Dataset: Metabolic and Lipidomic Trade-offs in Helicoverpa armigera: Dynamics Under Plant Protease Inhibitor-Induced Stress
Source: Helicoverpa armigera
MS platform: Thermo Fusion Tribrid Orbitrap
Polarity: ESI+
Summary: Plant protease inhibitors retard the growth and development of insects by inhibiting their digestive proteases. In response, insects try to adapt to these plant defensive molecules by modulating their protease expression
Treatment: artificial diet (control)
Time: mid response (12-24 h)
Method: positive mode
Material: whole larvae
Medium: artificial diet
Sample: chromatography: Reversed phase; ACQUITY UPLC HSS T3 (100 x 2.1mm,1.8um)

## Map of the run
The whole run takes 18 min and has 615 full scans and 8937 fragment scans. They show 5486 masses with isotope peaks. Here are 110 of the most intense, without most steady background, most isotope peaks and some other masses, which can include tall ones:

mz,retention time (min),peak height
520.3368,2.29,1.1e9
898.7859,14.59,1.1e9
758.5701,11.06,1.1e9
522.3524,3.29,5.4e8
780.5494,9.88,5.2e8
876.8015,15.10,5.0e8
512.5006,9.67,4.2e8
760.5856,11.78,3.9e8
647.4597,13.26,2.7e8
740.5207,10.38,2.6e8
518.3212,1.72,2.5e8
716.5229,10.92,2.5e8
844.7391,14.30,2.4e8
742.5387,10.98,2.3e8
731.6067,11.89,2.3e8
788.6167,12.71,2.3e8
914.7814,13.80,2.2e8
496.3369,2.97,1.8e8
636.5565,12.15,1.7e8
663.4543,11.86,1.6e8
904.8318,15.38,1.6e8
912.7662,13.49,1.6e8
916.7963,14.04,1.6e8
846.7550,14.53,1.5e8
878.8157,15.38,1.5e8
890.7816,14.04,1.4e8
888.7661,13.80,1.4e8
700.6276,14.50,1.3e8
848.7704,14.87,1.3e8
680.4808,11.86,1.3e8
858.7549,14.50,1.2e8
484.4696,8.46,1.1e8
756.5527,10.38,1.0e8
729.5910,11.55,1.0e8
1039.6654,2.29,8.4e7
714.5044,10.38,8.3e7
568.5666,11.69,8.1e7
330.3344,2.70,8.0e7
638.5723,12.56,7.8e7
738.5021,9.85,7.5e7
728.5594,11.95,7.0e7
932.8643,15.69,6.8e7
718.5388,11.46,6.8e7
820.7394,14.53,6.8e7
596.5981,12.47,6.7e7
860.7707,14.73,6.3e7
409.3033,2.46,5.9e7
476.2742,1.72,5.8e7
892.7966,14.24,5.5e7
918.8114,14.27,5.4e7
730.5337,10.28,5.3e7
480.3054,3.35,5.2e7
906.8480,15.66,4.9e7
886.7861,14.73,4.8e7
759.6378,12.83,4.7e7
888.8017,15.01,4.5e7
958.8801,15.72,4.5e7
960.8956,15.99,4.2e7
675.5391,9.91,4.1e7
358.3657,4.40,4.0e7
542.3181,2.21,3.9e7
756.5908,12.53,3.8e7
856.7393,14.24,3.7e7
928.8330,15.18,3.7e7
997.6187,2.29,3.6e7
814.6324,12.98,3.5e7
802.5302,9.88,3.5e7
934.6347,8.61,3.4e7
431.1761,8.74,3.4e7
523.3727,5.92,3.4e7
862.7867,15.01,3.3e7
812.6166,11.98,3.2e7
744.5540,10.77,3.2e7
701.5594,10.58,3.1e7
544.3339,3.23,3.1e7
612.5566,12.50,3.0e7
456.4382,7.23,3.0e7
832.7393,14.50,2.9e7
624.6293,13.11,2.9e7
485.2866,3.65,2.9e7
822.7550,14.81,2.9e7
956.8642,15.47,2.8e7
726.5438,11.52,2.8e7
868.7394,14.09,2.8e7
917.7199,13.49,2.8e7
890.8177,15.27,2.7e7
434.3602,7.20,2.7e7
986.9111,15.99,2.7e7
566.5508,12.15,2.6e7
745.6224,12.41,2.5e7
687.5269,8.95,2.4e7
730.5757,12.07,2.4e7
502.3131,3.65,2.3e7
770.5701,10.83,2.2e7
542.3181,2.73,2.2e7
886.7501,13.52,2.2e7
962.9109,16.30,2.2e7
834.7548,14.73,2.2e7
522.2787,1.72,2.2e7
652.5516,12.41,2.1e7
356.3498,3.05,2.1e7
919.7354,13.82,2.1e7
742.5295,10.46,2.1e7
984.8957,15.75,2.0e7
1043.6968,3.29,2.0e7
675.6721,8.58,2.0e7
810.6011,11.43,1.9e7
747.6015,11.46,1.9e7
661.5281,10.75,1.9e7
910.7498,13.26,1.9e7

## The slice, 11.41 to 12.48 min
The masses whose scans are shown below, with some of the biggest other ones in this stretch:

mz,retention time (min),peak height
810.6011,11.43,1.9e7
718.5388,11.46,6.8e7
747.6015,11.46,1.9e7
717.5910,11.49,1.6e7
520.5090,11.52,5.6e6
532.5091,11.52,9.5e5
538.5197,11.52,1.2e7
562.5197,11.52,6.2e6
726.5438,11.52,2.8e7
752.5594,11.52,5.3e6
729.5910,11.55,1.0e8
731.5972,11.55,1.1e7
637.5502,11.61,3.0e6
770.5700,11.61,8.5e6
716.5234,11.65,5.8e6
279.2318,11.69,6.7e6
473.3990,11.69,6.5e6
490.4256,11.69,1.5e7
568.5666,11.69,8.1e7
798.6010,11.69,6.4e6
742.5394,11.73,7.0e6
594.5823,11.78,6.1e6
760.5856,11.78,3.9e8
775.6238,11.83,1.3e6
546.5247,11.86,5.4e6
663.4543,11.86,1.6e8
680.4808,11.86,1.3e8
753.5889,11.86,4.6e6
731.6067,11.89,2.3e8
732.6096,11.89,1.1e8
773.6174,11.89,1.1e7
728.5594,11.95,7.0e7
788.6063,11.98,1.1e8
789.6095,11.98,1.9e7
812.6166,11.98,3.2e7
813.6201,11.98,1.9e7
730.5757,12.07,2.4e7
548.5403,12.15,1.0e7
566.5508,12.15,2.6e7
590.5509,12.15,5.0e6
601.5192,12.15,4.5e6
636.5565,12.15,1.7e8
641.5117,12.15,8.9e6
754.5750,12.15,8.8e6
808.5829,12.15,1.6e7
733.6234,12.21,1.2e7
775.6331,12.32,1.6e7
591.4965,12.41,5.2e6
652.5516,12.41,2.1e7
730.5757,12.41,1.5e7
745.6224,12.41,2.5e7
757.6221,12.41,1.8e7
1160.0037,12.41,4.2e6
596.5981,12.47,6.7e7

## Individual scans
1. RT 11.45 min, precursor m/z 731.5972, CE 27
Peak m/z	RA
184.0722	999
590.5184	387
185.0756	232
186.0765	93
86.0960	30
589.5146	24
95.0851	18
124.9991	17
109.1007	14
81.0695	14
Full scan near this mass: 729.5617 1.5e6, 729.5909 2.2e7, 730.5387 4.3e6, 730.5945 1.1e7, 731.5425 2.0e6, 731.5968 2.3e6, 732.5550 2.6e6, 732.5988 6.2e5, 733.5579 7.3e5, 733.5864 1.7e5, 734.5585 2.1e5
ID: Tentatively the lipid SM 36:2;O2 (C41H81N2O6P, [M+H]+). The selected precursor is its M+2 isotope peak.

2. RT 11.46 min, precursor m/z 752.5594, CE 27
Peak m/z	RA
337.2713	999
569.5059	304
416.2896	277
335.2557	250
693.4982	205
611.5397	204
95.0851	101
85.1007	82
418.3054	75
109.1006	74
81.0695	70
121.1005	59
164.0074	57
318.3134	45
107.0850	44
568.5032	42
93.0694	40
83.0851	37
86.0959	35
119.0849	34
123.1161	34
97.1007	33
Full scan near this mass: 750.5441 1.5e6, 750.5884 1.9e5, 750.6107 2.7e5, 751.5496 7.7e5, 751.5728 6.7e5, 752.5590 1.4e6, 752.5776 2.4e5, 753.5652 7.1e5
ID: Tentatively the lipid PE O-38:5 (C43H78NO7P, [M+H]+).
Assigned peaks:
- m/z 81.0695 C6H9+
- m/z 85.1007 C6H13+
- m/z 95.0851 C7H11+
- m/z 107.0850 C8H11+
- m/z 109.1006 C8H13+
- m/z 121.1005 C9H13+
- m/z 318.3134 C22H40N+
- m/z 335.2557 C21H35O3+
- m/z 337.2713 C21H37O3+
- m/z 416.2896 C22H43NO4P+
- m/z 418.3054 C22H45NO4P+
- m/z 611.5397 C41H71O3+ (loss of C2H8NO4P)

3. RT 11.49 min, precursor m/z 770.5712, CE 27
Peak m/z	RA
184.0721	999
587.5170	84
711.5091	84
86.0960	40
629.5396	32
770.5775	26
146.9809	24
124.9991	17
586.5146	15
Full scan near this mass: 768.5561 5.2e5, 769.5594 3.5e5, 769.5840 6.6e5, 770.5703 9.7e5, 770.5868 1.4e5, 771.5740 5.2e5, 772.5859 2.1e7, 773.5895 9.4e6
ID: Likely formula C43H80NO8P ([M+H]+, ion C43H81NO8P+). Likely class: Glycerophospholipids.
Assigned peaks:
- m/z 184.0721 C5H15NO4P+

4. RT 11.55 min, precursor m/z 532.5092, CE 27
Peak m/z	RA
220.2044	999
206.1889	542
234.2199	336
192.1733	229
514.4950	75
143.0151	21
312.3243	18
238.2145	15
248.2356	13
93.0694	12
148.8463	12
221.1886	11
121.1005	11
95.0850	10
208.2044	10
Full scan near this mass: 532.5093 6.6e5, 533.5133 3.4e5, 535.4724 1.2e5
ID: Likely formula C35H67NO3 ([M+H-H2O]+, ion C35H66NO2+).
Assigned peaks:
- m/z 192.1733 C13H22N+
- m/z 206.1889 C14H24N+
- m/z 220.2044 C15H26N+
- m/z 234.2199 C16H28N+
- m/z 514.4950 C35H64NO+ (loss of H2O)

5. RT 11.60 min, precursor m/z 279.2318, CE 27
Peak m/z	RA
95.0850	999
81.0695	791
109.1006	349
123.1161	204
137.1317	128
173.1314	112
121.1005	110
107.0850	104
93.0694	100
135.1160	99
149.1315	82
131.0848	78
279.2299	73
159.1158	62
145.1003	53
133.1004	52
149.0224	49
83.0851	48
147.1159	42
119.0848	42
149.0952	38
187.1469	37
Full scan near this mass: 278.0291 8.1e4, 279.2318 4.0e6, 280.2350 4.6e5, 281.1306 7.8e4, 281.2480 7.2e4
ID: [M+H]+ of FA 18:3, C18H30O2; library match, given at the level the spectrum supports.
Assigned peaks:
- m/z 81.0695 C6H9+ (loss of C12H22O2)
- m/z 83.0851 C6H11+ (loss of C12H20O2)
- m/z 93.0694 C7H9+ (loss of C11H22O2)
- m/z 95.0850 C7H11+ (loss of C11H20O2)
- m/z 107.0850 C8H11+ (loss of C10H20O2)
- m/z 109.1006 C8H13+ (loss of C10H18O2)
- m/z 119.0848 C9H11+ (loss of C9H20O2)
- m/z 121.1005 C9H13+ (loss of C9H18O2)
- m/z 123.1161 C9H15+ (loss of C9H16O2)
- m/z 131.0848 C10H11+
- m/z 133.1004 C10H13+ (loss of C8H18O2)
- m/z 135.1160 C10H15+ (loss of C8H16O2)
- m/z 137.1317 C10H17+ (loss of C8H14O2)
- m/z 145.1003 C11H13+
- m/z 147.1159 C11H15+ (loss of C7H16O2)
- m/z 149.0952 C10H13O+ (loss of C8H18O)
- m/z 149.1315 C11H17+ (loss of C7H14O2)
- m/z 279.2299 precursor

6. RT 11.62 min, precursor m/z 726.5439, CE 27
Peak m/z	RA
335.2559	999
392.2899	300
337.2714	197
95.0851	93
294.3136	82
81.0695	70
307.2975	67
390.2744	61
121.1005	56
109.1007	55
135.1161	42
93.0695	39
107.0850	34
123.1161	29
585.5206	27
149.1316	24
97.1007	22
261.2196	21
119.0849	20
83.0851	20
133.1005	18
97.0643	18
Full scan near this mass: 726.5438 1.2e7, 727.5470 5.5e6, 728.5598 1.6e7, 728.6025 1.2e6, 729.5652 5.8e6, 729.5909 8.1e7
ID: Ion formula C41H77NO7P+; adduct and structure open. Likely class: Glycerophospholipids.
Assigned peaks:
- m/z 81.0695 C6H9+
- m/z 95.0851 C7H11+
- m/z 109.1007 C8H13+
- m/z 121.1005 C9H13+
- m/z 135.1161 C10H15+
- m/z 294.3136 C20H40N+
- m/z 307.2975 C21H39O+
- m/z 335.2559 C21H35O3+
- m/z 337.2714 C21H37O3+

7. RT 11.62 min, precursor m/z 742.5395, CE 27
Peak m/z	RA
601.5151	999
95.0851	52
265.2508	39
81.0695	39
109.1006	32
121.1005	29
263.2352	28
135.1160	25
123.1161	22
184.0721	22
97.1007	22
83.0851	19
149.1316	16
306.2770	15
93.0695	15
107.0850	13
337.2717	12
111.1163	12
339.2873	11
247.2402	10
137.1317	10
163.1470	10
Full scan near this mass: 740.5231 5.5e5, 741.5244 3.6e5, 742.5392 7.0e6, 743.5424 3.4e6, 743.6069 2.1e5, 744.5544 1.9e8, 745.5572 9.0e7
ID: Fragments are those of a phosphatidylethanolamine. Mass fits PE 36:3, C41H76NO8P, as [M+H]+.
Assigned peaks:
- m/z 95.0851 C7H11+
- m/z 601.5151 C39H69O4+ (loss of C2H8NO4P)

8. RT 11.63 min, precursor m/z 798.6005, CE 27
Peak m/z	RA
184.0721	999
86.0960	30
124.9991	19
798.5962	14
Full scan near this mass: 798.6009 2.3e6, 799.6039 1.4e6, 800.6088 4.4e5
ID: Ion formula probably C45H85NO8P+.
Assigned peaks:
- m/z 184.0721 C5H15NO4P+
- m/z 798.5962 precursor

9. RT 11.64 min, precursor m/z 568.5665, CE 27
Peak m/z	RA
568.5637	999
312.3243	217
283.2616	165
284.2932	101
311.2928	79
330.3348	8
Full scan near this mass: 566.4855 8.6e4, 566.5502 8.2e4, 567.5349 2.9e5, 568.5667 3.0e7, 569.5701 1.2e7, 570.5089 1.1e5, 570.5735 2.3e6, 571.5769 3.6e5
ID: Ion formula C36H74NO3+; adduct and structure open.
Assigned peaks:
- m/z 283.2616 C18H35O2+
- m/z 284.2932 C18H38NO+
- m/z 311.2928 C20H39O2+
- m/z 312.3243 C20H42NO+
- m/z 568.5637 precursor

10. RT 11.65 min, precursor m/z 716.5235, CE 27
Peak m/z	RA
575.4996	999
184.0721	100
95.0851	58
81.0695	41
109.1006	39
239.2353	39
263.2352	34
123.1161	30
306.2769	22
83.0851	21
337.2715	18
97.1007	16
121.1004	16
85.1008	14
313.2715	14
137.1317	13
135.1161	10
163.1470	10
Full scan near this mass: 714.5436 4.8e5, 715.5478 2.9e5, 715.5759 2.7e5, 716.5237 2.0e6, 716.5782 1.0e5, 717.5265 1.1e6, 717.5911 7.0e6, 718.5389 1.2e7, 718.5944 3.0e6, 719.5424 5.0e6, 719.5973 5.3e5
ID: Ion formula C39H75NO8P+; adduct and structure open. Likely class: Glycerophospholipids.
Assigned peaks:
- m/z 81.0695 C6H9+
- m/z 95.0851 C7H11+
- m/z 184.0721 C5H15NO4P+
- m/z 575.4996 C37H67O4+ (loss of C2H8NO4P)

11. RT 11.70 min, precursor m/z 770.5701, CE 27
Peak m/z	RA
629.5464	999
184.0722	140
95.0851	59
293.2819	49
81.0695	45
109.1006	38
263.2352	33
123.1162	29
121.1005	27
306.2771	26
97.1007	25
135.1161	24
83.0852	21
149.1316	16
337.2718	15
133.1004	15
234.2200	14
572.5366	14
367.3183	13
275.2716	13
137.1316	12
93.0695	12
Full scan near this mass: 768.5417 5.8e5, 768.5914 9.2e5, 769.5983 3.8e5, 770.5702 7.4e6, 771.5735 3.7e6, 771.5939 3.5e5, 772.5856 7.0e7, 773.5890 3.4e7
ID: Ion formula C43H81NO8P+; adduct and structure open. Likely class: Glycerophospholipids.
Assigned peaks:
- m/z 81.0695 C6H9+
- m/z 95.0851 C7H11+
- m/z 184.0722 C5H15NO4P+
- m/z 293.2819 C20H37O+
- m/z 629.5464 C41H73O4+ (loss of C2H8NO4P)

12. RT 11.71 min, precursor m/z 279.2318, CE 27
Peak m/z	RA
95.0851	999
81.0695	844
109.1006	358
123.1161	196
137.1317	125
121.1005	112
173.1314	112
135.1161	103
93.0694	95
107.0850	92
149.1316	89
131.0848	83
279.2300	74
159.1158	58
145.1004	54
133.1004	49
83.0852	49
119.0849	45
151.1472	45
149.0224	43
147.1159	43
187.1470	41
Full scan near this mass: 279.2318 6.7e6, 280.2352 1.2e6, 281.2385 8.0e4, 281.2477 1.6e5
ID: FA 18:3, C18H30O2, [M+H]+ (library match).
Assigned peaks:
- m/z 81.0695 C6H9+ (loss of C12H22O2)
- m/z 83.0852 C6H11+ (loss of C12H20O2)
- m/z 93.0694 C7H9+ (loss of C11H22O2)
- m/z 95.0851 C7H11+ (loss of C11H20O2)
- m/z 107.0850 C8H11+ (loss of C10H20O2)
- m/z 109.1006 C8H13+ (loss of C10H18O2)
- m/z 119.0849 C9H11+ (loss of C9H20O2)
- m/z 121.1005 C9H13+ (loss of C9H18O2)
- m/z 123.1161 C9H15+ (loss of C9H16O2)
- m/z 131.0848 C10H11+
- m/z 133.1004 C10H13+ (loss of C8H18O2)
- m/z 135.1161 C10H15+ (loss of C8H16O2)
- m/z 137.1317 C10H17+ (loss of C8H14O2)
- m/z 145.1004 C11H13+
- m/z 147.1159 C11H15+ (loss of C7H16O2)
- m/z 149.1316 C11H17+ (loss of C7H14O2)
- m/z 151.1472 C11H19+ (loss of C7H12O2)
- m/z 279.2300 precursor

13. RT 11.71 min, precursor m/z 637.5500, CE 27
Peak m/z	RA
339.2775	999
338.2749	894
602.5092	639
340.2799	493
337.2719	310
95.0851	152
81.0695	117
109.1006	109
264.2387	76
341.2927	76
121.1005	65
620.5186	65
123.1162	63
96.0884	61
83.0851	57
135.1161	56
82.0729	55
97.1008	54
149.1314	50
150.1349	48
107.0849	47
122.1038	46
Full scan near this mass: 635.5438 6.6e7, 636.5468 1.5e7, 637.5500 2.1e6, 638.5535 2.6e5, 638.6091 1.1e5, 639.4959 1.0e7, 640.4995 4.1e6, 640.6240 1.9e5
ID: Ion formula C38H73N2O5+; adduct and structure open. This ion alone may not settle the call.
Assigned peaks:
- m/z 81.0695 C6H9+
- m/z 83.0851 C6H11+
- m/z 95.0851 C7H11+
- m/z 97.1008 C7H13+
- m/z 107.0849 C8H11+
- m/z 109.1006 C8H13+
- m/z 121.1005 C9H13+
- m/z 123.1162 C9H15+
- m/z 135.1161 C10H15+
- m/z 149.1314 C11H17+
- m/z 337.2719 C21H37O3+
- m/z 339.2775 C23H35N2+
- m/z 341.2927 C23H37N2+
- m/z 602.5092 C38H68NO4+ (loss of H2O + NH3)
- m/z 620.5186 C38H70NO5+ (loss of NH3)

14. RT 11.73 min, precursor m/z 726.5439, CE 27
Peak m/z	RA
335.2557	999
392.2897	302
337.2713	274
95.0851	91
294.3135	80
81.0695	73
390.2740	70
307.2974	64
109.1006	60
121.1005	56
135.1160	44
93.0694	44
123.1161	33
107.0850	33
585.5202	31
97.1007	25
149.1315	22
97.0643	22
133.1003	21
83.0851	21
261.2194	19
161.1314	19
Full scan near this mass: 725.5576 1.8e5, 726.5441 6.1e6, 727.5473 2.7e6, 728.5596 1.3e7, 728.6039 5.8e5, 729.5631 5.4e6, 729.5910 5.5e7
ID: Ion formula C41H77NO7P+; adduct and structure open. Likely class: Glycerophospholipids.
Assigned peaks:
- m/z 81.0695 C6H9+
- m/z 93.0694 C7H9+
- m/z 95.0851 C7H11+
- m/z 109.1006 C8H13+
- m/z 121.1005 C9H13+
- m/z 135.1160 C10H15+
- m/z 294.3135 C20H40N+
- m/z 307.2974 C21H39O+
- m/z 335.2557 C21H35O3+
- m/z 337.2713 C21H37O3+

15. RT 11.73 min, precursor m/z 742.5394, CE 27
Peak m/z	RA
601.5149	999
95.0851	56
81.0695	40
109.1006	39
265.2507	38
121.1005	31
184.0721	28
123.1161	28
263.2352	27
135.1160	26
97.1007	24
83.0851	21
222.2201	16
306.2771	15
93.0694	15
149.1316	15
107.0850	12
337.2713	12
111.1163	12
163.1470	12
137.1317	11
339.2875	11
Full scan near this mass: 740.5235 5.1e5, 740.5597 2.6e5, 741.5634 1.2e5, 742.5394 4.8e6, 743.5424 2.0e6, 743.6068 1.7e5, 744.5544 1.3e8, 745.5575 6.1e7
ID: Fragments are those of a phosphatidylethanolamine. Mass fits PE 36:3, C41H76NO8P, as [M+H]+.
Assigned peaks:
- m/z 81.0695 C6H9+
- m/z 95.0851 C7H11+
- m/z 601.5149 C39H69O4+ (loss of C2H8NO4P)

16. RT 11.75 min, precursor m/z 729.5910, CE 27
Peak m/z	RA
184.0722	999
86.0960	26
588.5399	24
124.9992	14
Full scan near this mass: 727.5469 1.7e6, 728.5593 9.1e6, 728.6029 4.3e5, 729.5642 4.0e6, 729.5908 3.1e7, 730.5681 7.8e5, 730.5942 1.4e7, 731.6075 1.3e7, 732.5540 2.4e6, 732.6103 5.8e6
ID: Lipid SM 36:2;O2 (C41H81N2O6P, [M+H]+); chains and positions are not fixed.
Assigned peaks:
- m/z 184.0722 C5H15NO4P+

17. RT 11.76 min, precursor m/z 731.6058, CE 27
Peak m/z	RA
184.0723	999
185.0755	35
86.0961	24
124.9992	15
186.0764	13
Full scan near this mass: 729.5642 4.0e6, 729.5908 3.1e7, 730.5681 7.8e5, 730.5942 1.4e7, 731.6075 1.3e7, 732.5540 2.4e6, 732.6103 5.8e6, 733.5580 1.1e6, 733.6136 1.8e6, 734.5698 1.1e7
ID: Lipid: SM 36:1;O2 (C41H83N2O6P, [M+H]+).
Assigned peaks:
- m/z 184.0723 C5H15NO4P+

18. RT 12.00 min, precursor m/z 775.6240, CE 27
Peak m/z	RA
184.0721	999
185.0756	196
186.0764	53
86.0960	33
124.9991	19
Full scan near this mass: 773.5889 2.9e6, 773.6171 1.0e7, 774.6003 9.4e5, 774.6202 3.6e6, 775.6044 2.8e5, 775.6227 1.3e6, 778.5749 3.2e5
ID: Likely the lipid SM 38:2;O3 (C43H85N2O7P, [M+H]+). The selected precursor is its M+2 isotope peak.

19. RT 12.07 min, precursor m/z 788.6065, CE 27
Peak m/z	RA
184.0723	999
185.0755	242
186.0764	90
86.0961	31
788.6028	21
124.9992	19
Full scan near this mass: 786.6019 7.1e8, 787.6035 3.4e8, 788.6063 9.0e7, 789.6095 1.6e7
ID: Ion formula probably C44H85NO8P+. The selected precursor is its M+2 isotope peak.

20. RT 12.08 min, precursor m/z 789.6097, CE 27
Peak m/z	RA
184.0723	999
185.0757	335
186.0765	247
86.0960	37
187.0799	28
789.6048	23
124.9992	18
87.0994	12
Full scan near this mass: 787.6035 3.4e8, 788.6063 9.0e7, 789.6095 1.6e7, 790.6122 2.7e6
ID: Ion formula probably C43H86N2O8P+.
Assigned peaks:
- m/z 184.0723 C5H15NO4P+
- m/z 789.6048 precursor

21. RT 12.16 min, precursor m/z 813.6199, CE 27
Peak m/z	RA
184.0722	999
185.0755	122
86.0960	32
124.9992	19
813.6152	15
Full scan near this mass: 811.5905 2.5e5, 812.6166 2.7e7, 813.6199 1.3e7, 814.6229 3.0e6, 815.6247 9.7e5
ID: Likely the lipid PC 38:3 (C46H86NO8P, [M+H]+). The selected precursor is its M+1 isotope peak.

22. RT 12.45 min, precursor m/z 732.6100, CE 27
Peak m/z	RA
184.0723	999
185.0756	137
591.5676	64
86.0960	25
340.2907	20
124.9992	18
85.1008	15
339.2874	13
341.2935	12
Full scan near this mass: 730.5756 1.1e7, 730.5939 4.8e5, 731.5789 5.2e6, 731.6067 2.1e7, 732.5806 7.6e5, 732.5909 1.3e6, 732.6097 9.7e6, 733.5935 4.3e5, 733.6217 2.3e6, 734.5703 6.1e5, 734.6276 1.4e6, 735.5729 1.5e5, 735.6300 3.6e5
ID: Ion formula probably C41H84N2O6P+. The selected precursor is its M+1 isotope peak.

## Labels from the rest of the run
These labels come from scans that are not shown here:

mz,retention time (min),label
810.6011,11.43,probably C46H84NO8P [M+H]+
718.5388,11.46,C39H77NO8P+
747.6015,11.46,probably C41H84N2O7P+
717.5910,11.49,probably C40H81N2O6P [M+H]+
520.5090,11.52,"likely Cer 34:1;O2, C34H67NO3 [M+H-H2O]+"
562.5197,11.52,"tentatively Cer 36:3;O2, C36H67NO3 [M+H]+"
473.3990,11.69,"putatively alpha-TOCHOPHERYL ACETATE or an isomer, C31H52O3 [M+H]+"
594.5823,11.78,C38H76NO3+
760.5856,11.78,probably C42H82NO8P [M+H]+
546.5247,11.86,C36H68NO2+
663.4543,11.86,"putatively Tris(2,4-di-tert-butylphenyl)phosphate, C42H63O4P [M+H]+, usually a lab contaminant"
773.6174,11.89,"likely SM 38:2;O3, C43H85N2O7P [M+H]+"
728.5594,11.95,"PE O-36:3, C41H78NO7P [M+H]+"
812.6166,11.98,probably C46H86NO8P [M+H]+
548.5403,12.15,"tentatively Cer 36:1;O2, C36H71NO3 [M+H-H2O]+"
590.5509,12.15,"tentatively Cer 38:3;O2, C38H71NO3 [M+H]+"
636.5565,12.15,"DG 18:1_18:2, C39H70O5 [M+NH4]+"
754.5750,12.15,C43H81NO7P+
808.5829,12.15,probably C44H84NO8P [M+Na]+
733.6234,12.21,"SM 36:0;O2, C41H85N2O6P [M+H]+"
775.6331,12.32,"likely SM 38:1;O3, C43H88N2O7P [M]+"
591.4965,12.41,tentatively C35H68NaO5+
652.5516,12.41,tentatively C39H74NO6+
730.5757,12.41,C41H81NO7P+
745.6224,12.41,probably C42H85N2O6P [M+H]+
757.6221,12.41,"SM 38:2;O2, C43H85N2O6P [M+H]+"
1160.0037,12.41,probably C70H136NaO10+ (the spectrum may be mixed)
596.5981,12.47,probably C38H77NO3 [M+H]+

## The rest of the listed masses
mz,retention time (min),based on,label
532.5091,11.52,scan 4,probably C35H67NO3 [M+H-H2O]+
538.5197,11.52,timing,probably [M+H]+ of the molecule that gives 520.5090 (likely Cer 34:1;O2)
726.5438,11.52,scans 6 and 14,C41H77NO7P+
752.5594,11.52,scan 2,"tentatively PE O-38:5, C43H78NO7P [M+H]+"
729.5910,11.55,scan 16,"SM 36:2;O2, C41H81N2O6P [M+H]+"
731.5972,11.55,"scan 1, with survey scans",probably an isotope peak of 729.5910
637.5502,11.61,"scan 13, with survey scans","probably an isotope peak of 634.5411, and not the ion that its scan alone suggests"
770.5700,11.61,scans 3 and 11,probably C43H80NO8P [M+H]+
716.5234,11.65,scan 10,C39H75NO8P+
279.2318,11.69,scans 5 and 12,"putatively FA 18:3, C18H30O2 [M+H]+"
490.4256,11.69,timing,probably [M+NH4]+ of the molecule that gives 473.3990 (putatively alpha-TOCHOPHERYL ACETATE or an isomer)
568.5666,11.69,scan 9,C36H74NO3+
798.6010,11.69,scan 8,tentatively C45H85NO8P+
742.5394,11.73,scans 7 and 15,"PE 36:3, C41H76NO8P [M+H]+"
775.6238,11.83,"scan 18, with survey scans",probably an isotope peak of 773.6174
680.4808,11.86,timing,"probably [M+NH4]+ of the molecule that gives 663.4543 (putatively Tris(2,4-di-tert-butylphenyl)phosphate), usually a lab contaminant"
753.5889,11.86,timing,probably [M+Na]+ of the molecule that gives 731.6067 (SM 36:1;O2)
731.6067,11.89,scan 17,"SM 36:1;O2, C41H83N2O6P [M+H]+"
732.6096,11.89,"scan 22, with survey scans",probably an isotope peak of 731.6067
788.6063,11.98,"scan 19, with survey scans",probably an isotope peak of 786.6016
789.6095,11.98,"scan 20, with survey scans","probably an isotope peak of 786.6016, and not the ion that its scan alone suggests"
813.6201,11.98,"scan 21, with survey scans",probably an isotope peak of 812.6166
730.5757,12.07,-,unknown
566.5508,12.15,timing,probably [M+H]+ of the molecule that gives 548.5403 (tentatively Cer 36:1;O2)
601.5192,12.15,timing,probably [M+H-H2O]+ of the molecule that gives 636.5565 (DG 18:1_18:2)
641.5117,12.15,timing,probably [M+Na]+ of the molecule that gives 636.5565 (DG 18:1_18:2)

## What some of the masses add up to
- At 11.52 min, 2 masses probably come from one molecule, likely Cer 34:1;O2 (C34H67NO3): 520.5090 [M+H-H2O]+ and 538.5197 [M+H]+.
- At 11.69 min, 2 masses probably come from one molecule, putatively alpha-TOCHOPHERYL ACETATE or an isomer (C31H52O3): 473.3990 [M+H]+ and 490.4256 [M+NH4]+.
- At 11.86 min, 2 masses probably come from one molecule, putatively Tris(2,4-di-tert-butylphenyl)phosphate (C42H63O4P), usually a lab contaminant: 663.4543 [M+H]+ and 680.4808 [M+NH4]+.
- At 11.89 min, 2 masses probably come from one molecule, SM 36:1;O2 (C41H83N2O6P): 731.6067 [M+H]+ and 753.5889 [M+Na]+.
- At 12.15 min, 3 masses probably come from one molecule, DG 18:1_18:2 (C39H70O5): 636.5565 [M+NH4]+, 641.5117 [M+Na]+ and 601.5192 [M+H-H2O]+.
- At 12.15 min, 2 masses probably come from one molecule, tentatively Cer 36:1;O2 (C36H71NO3): 548.5403 [M+H-H2O]+ and 566.5508 [M+H]+.